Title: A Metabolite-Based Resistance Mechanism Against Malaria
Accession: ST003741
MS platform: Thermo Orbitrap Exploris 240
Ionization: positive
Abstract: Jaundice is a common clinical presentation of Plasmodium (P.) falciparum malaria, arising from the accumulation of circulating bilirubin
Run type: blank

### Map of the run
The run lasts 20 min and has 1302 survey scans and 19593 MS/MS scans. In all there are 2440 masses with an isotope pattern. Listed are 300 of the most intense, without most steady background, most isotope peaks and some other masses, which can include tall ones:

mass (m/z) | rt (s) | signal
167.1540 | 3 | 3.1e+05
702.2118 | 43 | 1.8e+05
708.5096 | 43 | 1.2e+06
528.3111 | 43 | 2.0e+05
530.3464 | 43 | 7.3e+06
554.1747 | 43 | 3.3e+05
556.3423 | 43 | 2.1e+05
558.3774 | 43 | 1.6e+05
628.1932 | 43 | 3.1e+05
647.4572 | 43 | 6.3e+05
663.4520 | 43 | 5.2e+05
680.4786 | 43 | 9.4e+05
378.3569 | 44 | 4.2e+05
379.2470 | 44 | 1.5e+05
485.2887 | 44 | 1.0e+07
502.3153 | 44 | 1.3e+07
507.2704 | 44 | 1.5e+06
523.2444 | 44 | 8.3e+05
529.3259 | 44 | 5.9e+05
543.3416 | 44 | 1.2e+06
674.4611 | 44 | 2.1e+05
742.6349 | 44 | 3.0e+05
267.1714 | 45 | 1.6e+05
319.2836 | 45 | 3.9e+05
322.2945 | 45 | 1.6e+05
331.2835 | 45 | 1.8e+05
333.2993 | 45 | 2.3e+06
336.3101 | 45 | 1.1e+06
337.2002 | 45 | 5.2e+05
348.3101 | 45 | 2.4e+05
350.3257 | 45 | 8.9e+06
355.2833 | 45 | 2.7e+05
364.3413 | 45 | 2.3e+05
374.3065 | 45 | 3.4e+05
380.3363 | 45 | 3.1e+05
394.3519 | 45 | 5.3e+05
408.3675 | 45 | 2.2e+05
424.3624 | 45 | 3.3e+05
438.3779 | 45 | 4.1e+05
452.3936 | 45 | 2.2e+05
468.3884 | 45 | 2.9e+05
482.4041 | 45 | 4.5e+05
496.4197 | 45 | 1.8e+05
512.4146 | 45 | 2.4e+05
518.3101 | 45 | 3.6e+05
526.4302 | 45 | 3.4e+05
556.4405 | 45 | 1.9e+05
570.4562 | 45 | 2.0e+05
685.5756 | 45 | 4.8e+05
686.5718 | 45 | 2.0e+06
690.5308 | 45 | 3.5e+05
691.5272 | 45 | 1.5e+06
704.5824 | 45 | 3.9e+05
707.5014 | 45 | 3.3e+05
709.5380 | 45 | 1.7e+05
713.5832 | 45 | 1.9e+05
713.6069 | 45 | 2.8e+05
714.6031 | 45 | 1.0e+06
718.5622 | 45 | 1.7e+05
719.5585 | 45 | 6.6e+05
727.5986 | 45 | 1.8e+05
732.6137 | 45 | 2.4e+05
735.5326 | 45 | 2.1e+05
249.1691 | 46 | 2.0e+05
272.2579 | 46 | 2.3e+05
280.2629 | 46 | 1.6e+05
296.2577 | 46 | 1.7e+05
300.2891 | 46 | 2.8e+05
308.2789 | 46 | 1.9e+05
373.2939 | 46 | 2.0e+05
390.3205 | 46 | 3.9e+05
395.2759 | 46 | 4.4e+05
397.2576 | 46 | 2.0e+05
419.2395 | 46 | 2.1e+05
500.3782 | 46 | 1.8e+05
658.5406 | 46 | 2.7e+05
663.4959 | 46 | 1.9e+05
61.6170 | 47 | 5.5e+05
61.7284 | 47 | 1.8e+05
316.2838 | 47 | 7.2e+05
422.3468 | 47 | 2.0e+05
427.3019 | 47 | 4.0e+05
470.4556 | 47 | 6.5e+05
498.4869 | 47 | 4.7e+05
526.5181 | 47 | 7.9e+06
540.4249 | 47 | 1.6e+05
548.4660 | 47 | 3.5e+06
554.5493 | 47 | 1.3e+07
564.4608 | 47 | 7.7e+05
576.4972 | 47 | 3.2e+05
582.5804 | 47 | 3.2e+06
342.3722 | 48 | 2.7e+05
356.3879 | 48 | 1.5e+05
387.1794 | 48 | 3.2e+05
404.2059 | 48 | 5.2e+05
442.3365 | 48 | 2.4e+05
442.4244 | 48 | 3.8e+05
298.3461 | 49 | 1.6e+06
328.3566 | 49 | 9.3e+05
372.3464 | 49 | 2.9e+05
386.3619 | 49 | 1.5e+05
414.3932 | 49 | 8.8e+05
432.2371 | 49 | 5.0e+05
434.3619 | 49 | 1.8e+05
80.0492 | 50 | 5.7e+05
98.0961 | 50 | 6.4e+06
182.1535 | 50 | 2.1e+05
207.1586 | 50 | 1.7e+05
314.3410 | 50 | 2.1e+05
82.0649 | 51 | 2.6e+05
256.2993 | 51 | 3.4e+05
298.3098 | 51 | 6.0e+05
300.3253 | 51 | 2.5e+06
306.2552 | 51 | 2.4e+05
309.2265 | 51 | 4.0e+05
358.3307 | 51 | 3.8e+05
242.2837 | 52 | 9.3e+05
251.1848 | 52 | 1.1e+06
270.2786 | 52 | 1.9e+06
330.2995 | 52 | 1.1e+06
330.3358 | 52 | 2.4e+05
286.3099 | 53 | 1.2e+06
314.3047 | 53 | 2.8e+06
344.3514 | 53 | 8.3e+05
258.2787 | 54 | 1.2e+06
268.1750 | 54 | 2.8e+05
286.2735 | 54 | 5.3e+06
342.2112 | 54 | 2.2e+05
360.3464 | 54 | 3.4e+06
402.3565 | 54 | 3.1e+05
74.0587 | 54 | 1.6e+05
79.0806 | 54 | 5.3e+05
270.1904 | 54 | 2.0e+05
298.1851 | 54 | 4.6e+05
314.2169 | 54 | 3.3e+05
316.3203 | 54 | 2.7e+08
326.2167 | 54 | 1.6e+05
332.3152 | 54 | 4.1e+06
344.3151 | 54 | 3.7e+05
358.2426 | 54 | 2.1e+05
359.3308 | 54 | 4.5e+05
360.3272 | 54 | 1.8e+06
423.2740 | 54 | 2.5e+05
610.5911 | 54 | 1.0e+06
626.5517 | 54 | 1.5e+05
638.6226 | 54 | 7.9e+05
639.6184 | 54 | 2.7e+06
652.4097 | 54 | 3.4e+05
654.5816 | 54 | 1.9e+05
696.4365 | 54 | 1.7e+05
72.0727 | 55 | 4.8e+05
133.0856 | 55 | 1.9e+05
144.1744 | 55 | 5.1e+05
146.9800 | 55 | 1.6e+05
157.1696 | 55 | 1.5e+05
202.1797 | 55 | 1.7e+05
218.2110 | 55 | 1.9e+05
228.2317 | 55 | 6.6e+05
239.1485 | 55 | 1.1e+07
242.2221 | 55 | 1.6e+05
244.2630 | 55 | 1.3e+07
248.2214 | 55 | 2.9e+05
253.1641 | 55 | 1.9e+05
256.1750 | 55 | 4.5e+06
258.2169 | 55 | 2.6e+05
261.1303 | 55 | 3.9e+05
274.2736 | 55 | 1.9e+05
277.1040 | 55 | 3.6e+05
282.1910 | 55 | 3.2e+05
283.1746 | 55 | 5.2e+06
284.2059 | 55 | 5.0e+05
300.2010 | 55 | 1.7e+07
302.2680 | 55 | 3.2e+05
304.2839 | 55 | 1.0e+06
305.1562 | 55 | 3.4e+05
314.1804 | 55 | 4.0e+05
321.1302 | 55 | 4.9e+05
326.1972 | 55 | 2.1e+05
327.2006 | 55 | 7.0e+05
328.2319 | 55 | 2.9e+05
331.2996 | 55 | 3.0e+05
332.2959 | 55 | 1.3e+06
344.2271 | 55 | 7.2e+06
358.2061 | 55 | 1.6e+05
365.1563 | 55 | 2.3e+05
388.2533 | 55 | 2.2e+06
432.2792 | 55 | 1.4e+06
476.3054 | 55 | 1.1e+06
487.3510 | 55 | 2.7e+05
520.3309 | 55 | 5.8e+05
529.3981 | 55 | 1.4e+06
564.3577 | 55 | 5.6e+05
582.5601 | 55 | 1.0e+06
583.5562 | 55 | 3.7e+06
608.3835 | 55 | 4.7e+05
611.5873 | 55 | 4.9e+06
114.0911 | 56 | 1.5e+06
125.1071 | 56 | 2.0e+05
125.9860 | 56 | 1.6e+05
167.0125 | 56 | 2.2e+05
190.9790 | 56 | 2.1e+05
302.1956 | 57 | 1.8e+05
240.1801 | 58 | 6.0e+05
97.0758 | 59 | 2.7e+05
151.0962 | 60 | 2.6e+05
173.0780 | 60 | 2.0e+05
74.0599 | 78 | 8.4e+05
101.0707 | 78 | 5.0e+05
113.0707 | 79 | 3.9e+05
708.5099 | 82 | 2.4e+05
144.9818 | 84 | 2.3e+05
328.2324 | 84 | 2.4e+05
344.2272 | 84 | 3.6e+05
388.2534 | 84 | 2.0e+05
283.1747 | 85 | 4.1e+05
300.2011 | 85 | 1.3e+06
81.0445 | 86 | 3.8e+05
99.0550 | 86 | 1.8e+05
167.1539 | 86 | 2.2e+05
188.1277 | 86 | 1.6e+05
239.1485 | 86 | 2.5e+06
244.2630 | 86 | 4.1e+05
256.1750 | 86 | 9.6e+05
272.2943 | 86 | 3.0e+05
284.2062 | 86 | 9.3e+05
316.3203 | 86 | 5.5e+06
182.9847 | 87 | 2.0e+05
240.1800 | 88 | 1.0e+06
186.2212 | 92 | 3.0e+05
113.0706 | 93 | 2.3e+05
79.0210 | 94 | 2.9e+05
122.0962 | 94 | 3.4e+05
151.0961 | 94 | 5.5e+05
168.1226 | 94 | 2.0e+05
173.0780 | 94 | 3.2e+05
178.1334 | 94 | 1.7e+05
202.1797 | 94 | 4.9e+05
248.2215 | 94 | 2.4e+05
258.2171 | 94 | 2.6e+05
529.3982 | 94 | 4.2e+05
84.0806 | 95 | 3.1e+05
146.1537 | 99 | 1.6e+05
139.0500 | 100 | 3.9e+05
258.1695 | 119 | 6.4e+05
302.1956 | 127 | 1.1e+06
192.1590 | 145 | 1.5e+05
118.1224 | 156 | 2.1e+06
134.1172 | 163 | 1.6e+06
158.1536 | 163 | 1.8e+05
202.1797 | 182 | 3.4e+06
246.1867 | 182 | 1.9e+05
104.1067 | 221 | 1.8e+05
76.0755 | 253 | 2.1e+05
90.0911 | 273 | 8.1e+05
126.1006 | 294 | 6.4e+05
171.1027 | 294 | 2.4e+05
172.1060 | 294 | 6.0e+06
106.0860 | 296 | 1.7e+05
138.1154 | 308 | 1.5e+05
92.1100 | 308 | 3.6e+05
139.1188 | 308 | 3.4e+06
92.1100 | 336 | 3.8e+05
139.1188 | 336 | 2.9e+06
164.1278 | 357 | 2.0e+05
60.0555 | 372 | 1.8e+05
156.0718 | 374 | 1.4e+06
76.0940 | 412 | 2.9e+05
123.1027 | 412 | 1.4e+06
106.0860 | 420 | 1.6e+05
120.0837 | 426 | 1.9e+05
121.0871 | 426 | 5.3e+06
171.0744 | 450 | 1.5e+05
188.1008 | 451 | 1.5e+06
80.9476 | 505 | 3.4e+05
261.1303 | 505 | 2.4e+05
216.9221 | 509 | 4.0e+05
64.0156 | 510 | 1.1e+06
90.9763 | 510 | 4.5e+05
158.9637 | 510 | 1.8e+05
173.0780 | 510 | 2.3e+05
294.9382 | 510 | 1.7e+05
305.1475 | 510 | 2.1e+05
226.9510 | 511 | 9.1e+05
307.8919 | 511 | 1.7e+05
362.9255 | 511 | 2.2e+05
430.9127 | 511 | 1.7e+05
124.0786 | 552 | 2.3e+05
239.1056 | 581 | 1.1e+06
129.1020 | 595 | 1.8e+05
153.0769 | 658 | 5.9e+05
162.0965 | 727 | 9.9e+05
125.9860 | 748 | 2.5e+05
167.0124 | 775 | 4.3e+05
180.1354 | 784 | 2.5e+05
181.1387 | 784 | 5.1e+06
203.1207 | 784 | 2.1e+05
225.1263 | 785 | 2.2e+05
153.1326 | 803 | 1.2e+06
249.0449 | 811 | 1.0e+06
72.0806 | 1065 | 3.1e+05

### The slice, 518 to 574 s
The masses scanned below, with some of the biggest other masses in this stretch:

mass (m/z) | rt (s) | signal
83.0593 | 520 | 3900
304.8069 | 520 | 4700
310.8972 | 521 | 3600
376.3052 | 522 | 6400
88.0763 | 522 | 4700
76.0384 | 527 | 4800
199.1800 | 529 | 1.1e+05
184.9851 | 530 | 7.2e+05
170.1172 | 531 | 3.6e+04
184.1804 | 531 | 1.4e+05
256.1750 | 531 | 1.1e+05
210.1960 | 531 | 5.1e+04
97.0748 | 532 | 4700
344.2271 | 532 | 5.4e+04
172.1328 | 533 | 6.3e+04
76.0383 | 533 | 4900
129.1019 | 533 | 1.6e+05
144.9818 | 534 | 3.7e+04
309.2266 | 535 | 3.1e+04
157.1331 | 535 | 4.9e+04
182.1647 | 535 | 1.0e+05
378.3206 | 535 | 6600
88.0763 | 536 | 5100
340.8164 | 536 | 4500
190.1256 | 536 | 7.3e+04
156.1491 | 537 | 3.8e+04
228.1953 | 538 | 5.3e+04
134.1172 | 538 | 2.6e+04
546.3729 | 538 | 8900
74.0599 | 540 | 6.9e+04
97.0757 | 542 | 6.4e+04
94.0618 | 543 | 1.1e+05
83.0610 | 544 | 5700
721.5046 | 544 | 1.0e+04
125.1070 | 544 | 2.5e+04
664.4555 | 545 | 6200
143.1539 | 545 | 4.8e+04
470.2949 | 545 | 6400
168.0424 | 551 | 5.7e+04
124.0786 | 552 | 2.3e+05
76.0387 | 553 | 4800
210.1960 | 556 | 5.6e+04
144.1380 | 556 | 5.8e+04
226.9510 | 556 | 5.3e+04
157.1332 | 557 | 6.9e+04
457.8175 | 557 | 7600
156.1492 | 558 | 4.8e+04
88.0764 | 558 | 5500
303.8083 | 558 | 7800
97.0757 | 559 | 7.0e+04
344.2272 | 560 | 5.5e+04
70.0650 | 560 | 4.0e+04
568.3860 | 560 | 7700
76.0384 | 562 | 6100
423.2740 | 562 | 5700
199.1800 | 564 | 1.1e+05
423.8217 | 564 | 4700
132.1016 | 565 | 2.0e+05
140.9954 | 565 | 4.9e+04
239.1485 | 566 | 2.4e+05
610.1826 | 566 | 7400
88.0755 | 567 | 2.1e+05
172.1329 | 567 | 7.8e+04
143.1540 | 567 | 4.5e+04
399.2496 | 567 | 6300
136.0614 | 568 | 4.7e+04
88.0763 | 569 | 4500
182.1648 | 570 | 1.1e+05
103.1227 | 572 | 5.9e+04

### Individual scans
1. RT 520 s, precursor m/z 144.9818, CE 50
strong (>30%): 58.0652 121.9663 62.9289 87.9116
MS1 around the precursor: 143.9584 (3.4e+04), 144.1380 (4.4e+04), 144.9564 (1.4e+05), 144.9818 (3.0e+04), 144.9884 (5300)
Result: Reads as inorganic or metal-containing ion. The spectrum may be mixed.

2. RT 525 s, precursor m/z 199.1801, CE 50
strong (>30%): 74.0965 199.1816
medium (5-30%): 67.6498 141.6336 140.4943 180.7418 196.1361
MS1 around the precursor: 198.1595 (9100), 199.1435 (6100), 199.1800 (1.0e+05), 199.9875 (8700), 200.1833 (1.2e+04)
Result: Ion formula C11H23N2O+; adduct and structure open. A better scan would help confirm this.

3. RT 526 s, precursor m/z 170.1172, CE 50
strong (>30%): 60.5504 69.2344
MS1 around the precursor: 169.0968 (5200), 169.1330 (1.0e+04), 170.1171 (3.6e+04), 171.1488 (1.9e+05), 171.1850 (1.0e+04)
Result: Ion formula probably C9H16NO2+. A better scan would help confirm this. Much of the strong signal is not assigned to this ion.

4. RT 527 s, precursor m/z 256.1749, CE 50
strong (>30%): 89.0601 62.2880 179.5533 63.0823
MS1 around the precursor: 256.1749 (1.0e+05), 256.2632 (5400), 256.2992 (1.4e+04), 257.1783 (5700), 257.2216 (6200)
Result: Ion formula C10H26NO6+; adduct and structure open. This ion alone may not settle the call. Much of the strong signal is not assigned to this ion.

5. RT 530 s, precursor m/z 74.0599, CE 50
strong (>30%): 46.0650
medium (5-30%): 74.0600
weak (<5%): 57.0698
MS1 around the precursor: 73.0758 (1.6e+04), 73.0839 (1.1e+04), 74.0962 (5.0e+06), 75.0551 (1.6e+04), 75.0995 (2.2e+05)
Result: Likely formula C3H7NO ([M+H]+, ion C3H8NO+). The spectrum may be mixed.
Possible structures for C3H7NO [M+H]+ (probability):
- Dimethylformamide, CN(C)C=O: 49%
- N-Methylacetamide, CNC(C)=O: 11%
- not listed: 40%
Peak formulas, by exact mass:
- 46.0650: C2H8N+ (CO lost)
- 74.0600: C3H8NO+ precursor

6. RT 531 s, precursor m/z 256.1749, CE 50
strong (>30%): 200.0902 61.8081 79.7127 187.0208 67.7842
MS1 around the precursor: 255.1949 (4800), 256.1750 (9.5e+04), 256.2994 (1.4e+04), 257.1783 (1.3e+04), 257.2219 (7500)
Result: Ion formula probably C10H26NO6+. This ion alone may not settle the call. Much of the strong signal is not assigned to this ion.

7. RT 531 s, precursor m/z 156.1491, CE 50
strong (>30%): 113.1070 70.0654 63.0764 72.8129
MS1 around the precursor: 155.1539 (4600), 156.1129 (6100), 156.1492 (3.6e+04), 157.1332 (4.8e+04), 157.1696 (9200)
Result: Ion formula C8H18N3+; adduct and structure open.
Peak formulas, by exact mass:
- 70.0654: C4H8N+ (C4H10N2 lost)
- 113.1070: C6H13N2+ (C2H5N lost)

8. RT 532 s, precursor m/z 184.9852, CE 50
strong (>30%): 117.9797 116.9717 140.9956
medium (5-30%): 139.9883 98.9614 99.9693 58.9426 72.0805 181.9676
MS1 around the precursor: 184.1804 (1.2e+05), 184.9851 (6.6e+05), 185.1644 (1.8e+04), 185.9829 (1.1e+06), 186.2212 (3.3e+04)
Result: Reads as inorganic or metal-containing ion.

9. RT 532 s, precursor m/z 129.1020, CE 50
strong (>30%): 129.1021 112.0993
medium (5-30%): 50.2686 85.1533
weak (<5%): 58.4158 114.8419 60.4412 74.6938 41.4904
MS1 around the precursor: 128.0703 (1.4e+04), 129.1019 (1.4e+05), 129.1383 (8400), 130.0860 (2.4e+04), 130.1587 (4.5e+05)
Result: Likely formula C6H12N2O ([M+H]+, ion C6H13N2O+). A better scan would help confirm this.
Possible structures for C6H12N2O [M+H]+ (probability):
- NC1CCCCNC1=O: 13%
- not listed: 87%

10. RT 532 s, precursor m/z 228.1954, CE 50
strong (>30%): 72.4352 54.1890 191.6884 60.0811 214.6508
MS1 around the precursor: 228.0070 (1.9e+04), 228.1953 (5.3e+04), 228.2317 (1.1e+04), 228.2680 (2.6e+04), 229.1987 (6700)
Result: Ion formula C13H26NO2+; adduct and structure open. A better scan would help confirm this. Much of the strong signal is not assigned to this ion. The spectrum may be mixed.

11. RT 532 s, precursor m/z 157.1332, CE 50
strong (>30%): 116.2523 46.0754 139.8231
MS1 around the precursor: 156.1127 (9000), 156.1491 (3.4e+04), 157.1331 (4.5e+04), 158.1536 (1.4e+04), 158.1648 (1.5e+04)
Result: Ion formula probably C8H17N2O+. A better scan would help confirm this. Much of the strong signal is not assigned to this ion.

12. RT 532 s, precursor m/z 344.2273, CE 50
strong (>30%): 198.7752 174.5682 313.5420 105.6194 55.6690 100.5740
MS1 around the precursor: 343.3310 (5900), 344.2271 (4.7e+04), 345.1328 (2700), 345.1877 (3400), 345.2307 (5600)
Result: Ion formula probably C14H34NO8+. A better scan would help confirm this. Much of the strong signal is not assigned to this ion.

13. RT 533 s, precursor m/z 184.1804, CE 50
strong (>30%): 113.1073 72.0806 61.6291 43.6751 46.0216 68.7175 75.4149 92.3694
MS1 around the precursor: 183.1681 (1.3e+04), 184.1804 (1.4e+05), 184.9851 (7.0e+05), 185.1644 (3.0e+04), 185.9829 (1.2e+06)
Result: Likely formula C10H21N3 ([M+H]+, ion C10H22N3+). Much of the strong signal is not assigned to this ion.

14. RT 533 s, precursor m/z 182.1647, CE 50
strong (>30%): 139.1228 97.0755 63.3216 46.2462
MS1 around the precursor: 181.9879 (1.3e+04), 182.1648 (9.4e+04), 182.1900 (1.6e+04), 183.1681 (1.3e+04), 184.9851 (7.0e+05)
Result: Ion formula C10H20N3+; adduct and structure open.
Peak formulas, by exact mass:
- 97.0755: C5H9N2+ (C5H11N lost)
- 139.1228: C8H15N2+ (C2H5N lost)

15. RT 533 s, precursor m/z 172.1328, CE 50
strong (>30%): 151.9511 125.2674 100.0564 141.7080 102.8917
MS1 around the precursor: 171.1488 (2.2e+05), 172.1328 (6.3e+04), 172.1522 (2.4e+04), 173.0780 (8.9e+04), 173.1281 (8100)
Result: Ion formula probably C9H18NO2+. Much of the strong signal is not assigned to this ion.

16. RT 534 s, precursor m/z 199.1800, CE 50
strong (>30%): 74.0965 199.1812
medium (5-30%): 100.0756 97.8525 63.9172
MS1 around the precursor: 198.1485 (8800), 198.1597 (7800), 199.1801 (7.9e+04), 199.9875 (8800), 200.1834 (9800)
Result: Likely formula C11H22N2O ([M+H]+, ion C11H23N2O+). Likely class: Organic carbonic acids and derivatives.
Possible structures for C11H22N2O [M+H]+ (probability):
- 3-cyclohexyl-1,1-diethylurea, CCN(CC)C(=O)NC1CCCCC1: 26%
- not listed: 74%
Peak formulas, by exact mass:
- 74.0965: C4H12N+ (C7H11NO lost)
- 100.0756: C5H10NO+ (C6H13N lost)
- 199.1812: C11H23N2O+ precursor

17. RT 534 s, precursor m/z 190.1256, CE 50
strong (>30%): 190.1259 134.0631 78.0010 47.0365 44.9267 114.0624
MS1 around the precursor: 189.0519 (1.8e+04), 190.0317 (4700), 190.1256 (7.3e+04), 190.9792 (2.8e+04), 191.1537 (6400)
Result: Ion formula probably C9H20NOS+.
Peak formulas, by exact mass:
- 78.0010: CH4NOS+ (C8H16 lost)
- 134.0631: C5H12NOS+ (C4H8 lost)
- 190.1259: C9H20NOS+ precursor

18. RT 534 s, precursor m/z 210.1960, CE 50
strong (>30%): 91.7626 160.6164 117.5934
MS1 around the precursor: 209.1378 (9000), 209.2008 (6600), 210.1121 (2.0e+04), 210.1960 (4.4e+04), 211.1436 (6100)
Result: Ion formula probably C12H24N3+. A better scan would help confirm this. Much of the strong signal is not assigned to this ion.

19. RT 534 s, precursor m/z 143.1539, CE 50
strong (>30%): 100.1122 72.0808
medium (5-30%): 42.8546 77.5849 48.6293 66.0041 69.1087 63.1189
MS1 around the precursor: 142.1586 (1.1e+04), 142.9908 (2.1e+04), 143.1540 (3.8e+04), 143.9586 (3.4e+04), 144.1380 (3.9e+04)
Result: Likely formula C8H18N2 ([M+H]+, ion C8H19N2+).
Peak formulas, by exact mass:
- 72.0808: C4H10N+ (C4H9N lost)
- 100.1122: C6H14N+ (C2H5N lost)

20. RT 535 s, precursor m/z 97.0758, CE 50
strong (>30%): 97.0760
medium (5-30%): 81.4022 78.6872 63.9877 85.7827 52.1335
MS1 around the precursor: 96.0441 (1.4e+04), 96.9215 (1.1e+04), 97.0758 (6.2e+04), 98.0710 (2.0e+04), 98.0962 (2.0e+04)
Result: Ion formula C5H9N2+; adduct and structure open. A better scan would help confirm this.

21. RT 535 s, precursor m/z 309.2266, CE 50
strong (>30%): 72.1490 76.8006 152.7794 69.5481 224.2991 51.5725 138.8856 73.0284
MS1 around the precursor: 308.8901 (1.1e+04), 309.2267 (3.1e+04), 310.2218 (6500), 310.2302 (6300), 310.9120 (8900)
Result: Ion formula probably C15H33O6+. A better scan would help confirm this. Much of the strong signal is not assigned to this ion.

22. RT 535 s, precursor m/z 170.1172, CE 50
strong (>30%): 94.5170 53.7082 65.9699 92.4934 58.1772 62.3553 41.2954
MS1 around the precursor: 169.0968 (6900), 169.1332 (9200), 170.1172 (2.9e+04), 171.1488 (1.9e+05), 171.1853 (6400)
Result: Ion formula probably C9H16NO2+. A better scan would help confirm this. Much of the strong signal is not assigned to this ion.

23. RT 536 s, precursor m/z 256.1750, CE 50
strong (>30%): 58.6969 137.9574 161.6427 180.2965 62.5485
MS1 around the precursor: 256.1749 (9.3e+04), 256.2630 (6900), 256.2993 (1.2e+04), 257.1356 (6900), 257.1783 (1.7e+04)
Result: Ion formula C10H26NO6+; adduct and structure open. This ion alone may not settle the call. Much of the strong signal is not assigned to this ion.

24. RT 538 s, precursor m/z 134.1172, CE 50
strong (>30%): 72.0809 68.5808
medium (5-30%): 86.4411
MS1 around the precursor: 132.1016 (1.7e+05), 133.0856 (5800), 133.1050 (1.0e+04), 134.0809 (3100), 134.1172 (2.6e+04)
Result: Ion formula C6H16NO2+; adduct and structure open. This ion alone may not settle the call.
Peak formulas, by exact mass:
- 72.0809: C4H10N+ (C2H6O2 lost)

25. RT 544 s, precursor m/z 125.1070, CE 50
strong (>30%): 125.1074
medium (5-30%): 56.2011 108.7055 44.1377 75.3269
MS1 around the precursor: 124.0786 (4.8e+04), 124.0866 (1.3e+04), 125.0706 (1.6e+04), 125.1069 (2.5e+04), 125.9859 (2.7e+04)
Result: Ion formula probably C7H13N2+. May be an in-source fragment.

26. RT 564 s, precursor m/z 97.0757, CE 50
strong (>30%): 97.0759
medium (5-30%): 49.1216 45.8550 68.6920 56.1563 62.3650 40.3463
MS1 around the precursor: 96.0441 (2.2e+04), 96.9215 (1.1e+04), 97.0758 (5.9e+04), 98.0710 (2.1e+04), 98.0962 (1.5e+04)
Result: Ion formula C5H9N2+; adduct and structure open. A better scan would help confirm this.

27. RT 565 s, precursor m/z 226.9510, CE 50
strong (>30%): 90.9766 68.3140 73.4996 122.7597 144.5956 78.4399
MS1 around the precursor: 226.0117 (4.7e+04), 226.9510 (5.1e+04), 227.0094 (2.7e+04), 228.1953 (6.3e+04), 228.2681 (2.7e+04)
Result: Reads as salt cluster ion. A better scan would help confirm this.

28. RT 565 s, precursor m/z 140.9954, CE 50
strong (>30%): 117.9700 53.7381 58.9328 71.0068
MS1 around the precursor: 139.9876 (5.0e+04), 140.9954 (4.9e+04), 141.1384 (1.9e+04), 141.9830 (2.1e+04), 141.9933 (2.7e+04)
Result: Reads as inorganic or metal-containing ion. The spectrum may be mixed.

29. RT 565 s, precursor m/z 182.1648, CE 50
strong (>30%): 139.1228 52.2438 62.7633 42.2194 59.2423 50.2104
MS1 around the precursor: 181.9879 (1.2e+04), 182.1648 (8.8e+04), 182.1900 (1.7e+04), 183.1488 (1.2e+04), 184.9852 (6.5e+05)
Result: Ion formula C10H20N3+; adduct and structure open. A better scan would help confirm this. Much of the strong signal is not assigned to this ion.

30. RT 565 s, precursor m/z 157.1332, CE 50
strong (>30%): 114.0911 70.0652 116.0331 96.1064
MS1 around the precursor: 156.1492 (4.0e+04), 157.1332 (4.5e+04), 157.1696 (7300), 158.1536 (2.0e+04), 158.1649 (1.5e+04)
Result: Likely formula C8H16N2O ([M+H]+, ion C8H17N2O+).
Peak formulas, by exact mass:
- 70.0652: C4H8N+ (C4H9NO lost)
- 114.0911: C6H12NO+ (C2H5N lost)

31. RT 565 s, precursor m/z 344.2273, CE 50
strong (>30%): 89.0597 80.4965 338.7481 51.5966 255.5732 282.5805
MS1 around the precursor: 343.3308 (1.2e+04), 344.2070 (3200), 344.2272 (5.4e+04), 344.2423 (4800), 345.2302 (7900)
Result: Ion formula probably C14H34NO8+. A better scan would help confirm this. Much of the strong signal is not assigned to this ion.

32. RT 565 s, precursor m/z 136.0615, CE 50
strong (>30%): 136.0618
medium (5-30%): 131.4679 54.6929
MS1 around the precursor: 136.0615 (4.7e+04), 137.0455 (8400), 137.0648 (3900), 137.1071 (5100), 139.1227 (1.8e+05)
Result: Ion formula C5H6N5+; adduct and structure open. A better scan would help confirm this.

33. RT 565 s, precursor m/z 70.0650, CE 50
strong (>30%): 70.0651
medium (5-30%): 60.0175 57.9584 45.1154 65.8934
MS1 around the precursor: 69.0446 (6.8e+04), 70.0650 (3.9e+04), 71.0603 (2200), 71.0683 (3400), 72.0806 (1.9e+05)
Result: Ion formula C4H8N+; adduct and structure open. This ion alone may not settle the call.

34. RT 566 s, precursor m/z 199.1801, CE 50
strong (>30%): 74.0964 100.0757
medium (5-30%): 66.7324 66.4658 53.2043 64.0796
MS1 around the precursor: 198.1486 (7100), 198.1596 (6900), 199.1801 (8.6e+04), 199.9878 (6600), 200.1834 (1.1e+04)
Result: Likely formula C11H22N2O ([M+H]+, ion C11H23N2O+). Likely class: Organic carbonic acids and derivatives.
Possible structures for C11H22N2O [M+H]+ (probability):
- 3-cyclohexyl-1,1-diethylurea, CCN(CC)C(=O)NC1CCCCC1: 34%
- not listed: 66%
Peak formulas, by exact mass:
- 74.0964: C4H12N+ (C7H11NO lost)
- 100.0757: C5H10NO+ (C6H13N lost)

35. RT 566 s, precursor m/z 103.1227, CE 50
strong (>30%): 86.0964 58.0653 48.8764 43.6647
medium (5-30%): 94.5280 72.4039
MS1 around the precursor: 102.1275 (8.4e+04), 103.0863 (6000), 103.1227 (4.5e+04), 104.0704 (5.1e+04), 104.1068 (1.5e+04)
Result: Likely formula C5H14N2 ([M+H]+, ion C5H15N2+). Likely class: Organonitrogen compounds.
Possible structures for C5H14N2 [M+H]+ (probability):
- Dimethylaminopropylamine, CN(C)CCCN: 33%
- N'-ethylpropane-1,3-diamine, CCNCCCN: 4%
- not listed: 63%
Peak formulas, by exact mass:
- 58.0653: C3H8N+ (C2H7N lost)
- 86.0964: C5H12N+ (NH3 lost)

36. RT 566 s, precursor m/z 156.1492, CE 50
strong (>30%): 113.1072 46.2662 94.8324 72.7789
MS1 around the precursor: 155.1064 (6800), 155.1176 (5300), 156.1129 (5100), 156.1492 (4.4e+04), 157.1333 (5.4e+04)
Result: Ion formula C8H18N3+; adduct and structure open. A better scan would help confirm this. Much of the strong signal is not assigned to this ion.

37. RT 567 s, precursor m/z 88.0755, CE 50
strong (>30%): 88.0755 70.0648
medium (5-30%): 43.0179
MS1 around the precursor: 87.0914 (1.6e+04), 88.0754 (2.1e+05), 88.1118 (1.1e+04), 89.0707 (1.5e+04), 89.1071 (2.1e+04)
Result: Likely formula C4H9NO ([M+H]+, ion C4H10NO+).
Possible structures for C4H9NO [M+H]+ (probability):
- Dimethylacetamide, CC(=O)N(C)C: 12%
- 3-aminobutan-2-one, CC(=O)C(C)N: 7%
- pyrrolidin-3-ol, OC1CCNC1: 4%
- 2-(1-Aziridinyl)ethanol, OCCN1CC1: 3%
- not listed: 74%
Peak formulas, by exact mass:
- 43.0179: C2H3O+ (C2H7N lost)
- 70.0648: C4H8N+ (H2O lost)
- 88.0755: C4H10NO+ precursor

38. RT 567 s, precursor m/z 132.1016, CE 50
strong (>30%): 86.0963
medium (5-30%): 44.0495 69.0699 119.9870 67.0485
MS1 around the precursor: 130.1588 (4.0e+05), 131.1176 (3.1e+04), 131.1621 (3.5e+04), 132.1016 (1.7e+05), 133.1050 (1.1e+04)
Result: Likely formula C6H13NO2 ([M+H]+, ion C6H14NO2+). Likely class: Carboxylic acids and derivatives.
Possible structures for C6H13NO2 [M+H]+ (probability):
- Leucine, CC(C)CC(N)C(=O)O: 26%
- not listed: 74%
Peak formulas, by exact mass:
- 44.0495: C2H6N+ (C4H8O2 lost)
- 69.0699: C5H9+ (CH5NO2 lost)
- 86.0963: C5H12N+ (CH2O2 lost)

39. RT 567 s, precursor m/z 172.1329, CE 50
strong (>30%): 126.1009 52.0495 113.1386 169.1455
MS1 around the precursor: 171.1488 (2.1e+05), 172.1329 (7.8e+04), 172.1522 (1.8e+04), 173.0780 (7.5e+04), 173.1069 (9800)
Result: Ion formula probably C9H18NO2+. Much of the strong signal is not assigned to this ion.

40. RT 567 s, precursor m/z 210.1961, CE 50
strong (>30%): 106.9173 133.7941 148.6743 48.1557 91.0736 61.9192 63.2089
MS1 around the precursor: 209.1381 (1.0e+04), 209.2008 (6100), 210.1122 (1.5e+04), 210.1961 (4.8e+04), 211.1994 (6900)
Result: Ion formula C12H24N3+; adduct and structure open. A better scan would help confirm this. Much of the strong signal is not assigned to this ion.

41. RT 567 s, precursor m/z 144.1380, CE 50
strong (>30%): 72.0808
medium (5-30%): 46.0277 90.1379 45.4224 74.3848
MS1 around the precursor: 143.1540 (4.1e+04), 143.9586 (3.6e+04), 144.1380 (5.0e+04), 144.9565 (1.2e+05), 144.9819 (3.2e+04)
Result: Likely formula C8H17NO ([M+H]+, ion C8H18NO+). A better scan would help confirm this. The spectrum may be mixed.
Peak formulas, by exact mass:
- 46.0277: CH4NO+ (C7H14 lost)
- 72.0808: C4H10N+ (C4H8O lost)

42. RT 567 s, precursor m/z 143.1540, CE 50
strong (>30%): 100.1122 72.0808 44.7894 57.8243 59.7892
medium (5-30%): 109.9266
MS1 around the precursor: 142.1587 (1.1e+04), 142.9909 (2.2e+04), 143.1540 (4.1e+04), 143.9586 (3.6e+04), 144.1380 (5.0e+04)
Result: Ion formula C8H19N2+; adduct and structure open.
Peak formulas, by exact mass:
- 72.0808: C4H10N+ (C4H9N lost)
- 100.1122: C6H14N+ (C2H5N lost)

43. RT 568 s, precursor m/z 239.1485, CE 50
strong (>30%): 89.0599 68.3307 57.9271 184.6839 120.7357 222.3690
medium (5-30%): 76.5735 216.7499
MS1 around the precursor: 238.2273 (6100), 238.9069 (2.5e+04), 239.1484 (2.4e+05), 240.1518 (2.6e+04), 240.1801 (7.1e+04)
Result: Ion formula C10H23O6+; adduct and structure open. Much of the strong signal is not assigned to this ion.

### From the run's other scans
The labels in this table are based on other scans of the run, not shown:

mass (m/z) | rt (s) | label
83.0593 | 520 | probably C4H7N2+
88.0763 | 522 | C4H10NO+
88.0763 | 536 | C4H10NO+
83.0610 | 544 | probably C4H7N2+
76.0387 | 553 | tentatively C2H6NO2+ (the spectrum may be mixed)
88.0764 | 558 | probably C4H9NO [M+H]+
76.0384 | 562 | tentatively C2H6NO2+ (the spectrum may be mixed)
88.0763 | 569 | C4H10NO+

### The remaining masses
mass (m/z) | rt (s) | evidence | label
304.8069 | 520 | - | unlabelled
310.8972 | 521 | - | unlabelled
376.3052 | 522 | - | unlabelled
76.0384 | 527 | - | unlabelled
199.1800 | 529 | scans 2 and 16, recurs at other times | probably C11H22N2O [M+H]+ (perhaps background, or a peak's tail)
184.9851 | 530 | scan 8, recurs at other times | probably an inorganic or metal-containing ion (perhaps background, or a peak's tail)
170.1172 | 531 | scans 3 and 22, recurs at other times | tentatively C9H16NO2+ (the spectrum may be mixed) (perhaps background, or a peak's tail)
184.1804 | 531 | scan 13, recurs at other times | probably C10H21N3 [M+H]+ (the spectrum may be mixed) (perhaps background, or a peak's tail)
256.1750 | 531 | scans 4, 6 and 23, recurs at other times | probably C10H26NO6+ (the spectrum may be mixed) (perhaps background, or a peak's tail)
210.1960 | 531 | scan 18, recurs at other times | tentatively C12H24N3+ (the spectrum may be mixed) (perhaps background, or a peak's tail)
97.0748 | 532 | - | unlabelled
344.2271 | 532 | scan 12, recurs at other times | tentatively C14H34NO8+ (the spectrum may be mixed) (perhaps background, or a peak's tail)
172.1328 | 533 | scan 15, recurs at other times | tentatively C9H18NO2+ (the spectrum may be mixed) (perhaps background, or a peak's tail)
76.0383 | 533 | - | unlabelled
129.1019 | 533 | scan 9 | probably C6H12N2O [M+H]+
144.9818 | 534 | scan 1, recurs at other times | probably an inorganic or metal-containing ion (perhaps background, or a peak's tail)
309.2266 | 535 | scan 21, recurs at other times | tentatively C15H33O6+ (the spectrum may be mixed) (perhaps background, or a peak's tail)
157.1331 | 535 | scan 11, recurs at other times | tentatively C8H17N2O+ (the spectrum may be mixed) (perhaps background, or a peak's tail)
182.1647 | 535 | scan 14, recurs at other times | C10H20N3+ (perhaps background, or a peak's tail)
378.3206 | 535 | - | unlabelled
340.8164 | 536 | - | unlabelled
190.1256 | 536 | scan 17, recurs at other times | tentatively C9H20NOS+ (perhaps background, or a peak's tail)
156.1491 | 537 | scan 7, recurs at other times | C8H18N3+ (perhaps background, or a peak's tail)
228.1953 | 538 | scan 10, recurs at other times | probably C13H26NO2+ (the spectrum may be mixed) (perhaps background, or a peak's tail)
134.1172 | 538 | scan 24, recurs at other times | probably C6H16NO2+ (perhaps background, or a peak's tail)
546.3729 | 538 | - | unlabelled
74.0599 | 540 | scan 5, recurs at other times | probably C3H7NO [M+H]+ (the spectrum may be mixed) (perhaps background, or a peak's tail)
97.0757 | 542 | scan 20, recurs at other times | probably C5H9N2+ (perhaps background, or a peak's tail)
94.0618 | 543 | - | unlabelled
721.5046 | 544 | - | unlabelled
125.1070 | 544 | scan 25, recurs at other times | tentatively C7H13N2+ (perhaps background, or a peak's tail)
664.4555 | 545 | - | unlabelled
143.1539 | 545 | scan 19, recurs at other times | probably C8H18N2 [M+H]+ (perhaps background, or a peak's tail)
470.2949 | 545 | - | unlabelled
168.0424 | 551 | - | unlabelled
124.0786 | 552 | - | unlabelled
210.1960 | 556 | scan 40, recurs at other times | probably C12H24N3+ (the spectrum may be mixed) (perhaps background, or a peak's tail)
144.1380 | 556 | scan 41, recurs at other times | probably C8H17NO [M+H]+ (the spectrum may be mixed) (perhaps background, or a peak's tail)
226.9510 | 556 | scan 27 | probably a salt cluster ion
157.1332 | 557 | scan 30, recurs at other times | probably C8H16N2O [M+H]+ (perhaps background, or a peak's tail)
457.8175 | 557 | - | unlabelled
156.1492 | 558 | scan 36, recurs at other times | probably C8H18N3+ (the spectrum may be mixed) (perhaps background, or a peak's tail)
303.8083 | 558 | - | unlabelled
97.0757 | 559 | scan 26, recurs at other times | probably C5H9N2+ (perhaps background, or a peak's tail)
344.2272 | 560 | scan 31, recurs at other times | tentatively C14H34NO8+ (the spectrum may be mixed) (perhaps background, or a peak's tail)
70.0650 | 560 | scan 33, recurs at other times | probably C4H8N+ (perhaps background, or a peak's tail)
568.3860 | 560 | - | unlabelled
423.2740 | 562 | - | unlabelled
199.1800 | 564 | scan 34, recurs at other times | probably C11H22N2O [M+H]+ (perhaps background, or a peak's tail)
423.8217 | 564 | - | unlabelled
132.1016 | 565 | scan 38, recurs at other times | probably C6H13NO2 [M+H]+ (perhaps background, or a peak's tail)
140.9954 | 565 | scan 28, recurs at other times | probably an inorganic or metal-containing ion (perhaps background, or a peak's tail)
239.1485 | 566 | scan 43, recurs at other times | probably C10H23O6+ (the spectrum may be mixed) (perhaps background, or a peak's tail)
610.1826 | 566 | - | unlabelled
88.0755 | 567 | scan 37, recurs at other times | probably C4H9NO [M+H]+ (perhaps background, or a peak's tail)
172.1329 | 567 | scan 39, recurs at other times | tentatively C9H18NO2+ (the spectrum may be mixed) (perhaps background, or a peak's tail)
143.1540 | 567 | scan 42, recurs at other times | C8H19N2+ (perhaps background, or a peak's tail)
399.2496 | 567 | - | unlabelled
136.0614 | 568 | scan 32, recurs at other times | probably C5H6N5+ (perhaps background, or a peak's tail)
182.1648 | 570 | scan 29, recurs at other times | probably C10H20N3+ (the spectrum may be mixed) (perhaps background, or a peak's tail)
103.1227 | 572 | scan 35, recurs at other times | probably C5H14N2 [M+H]+ (perhaps background, or a peak's tail)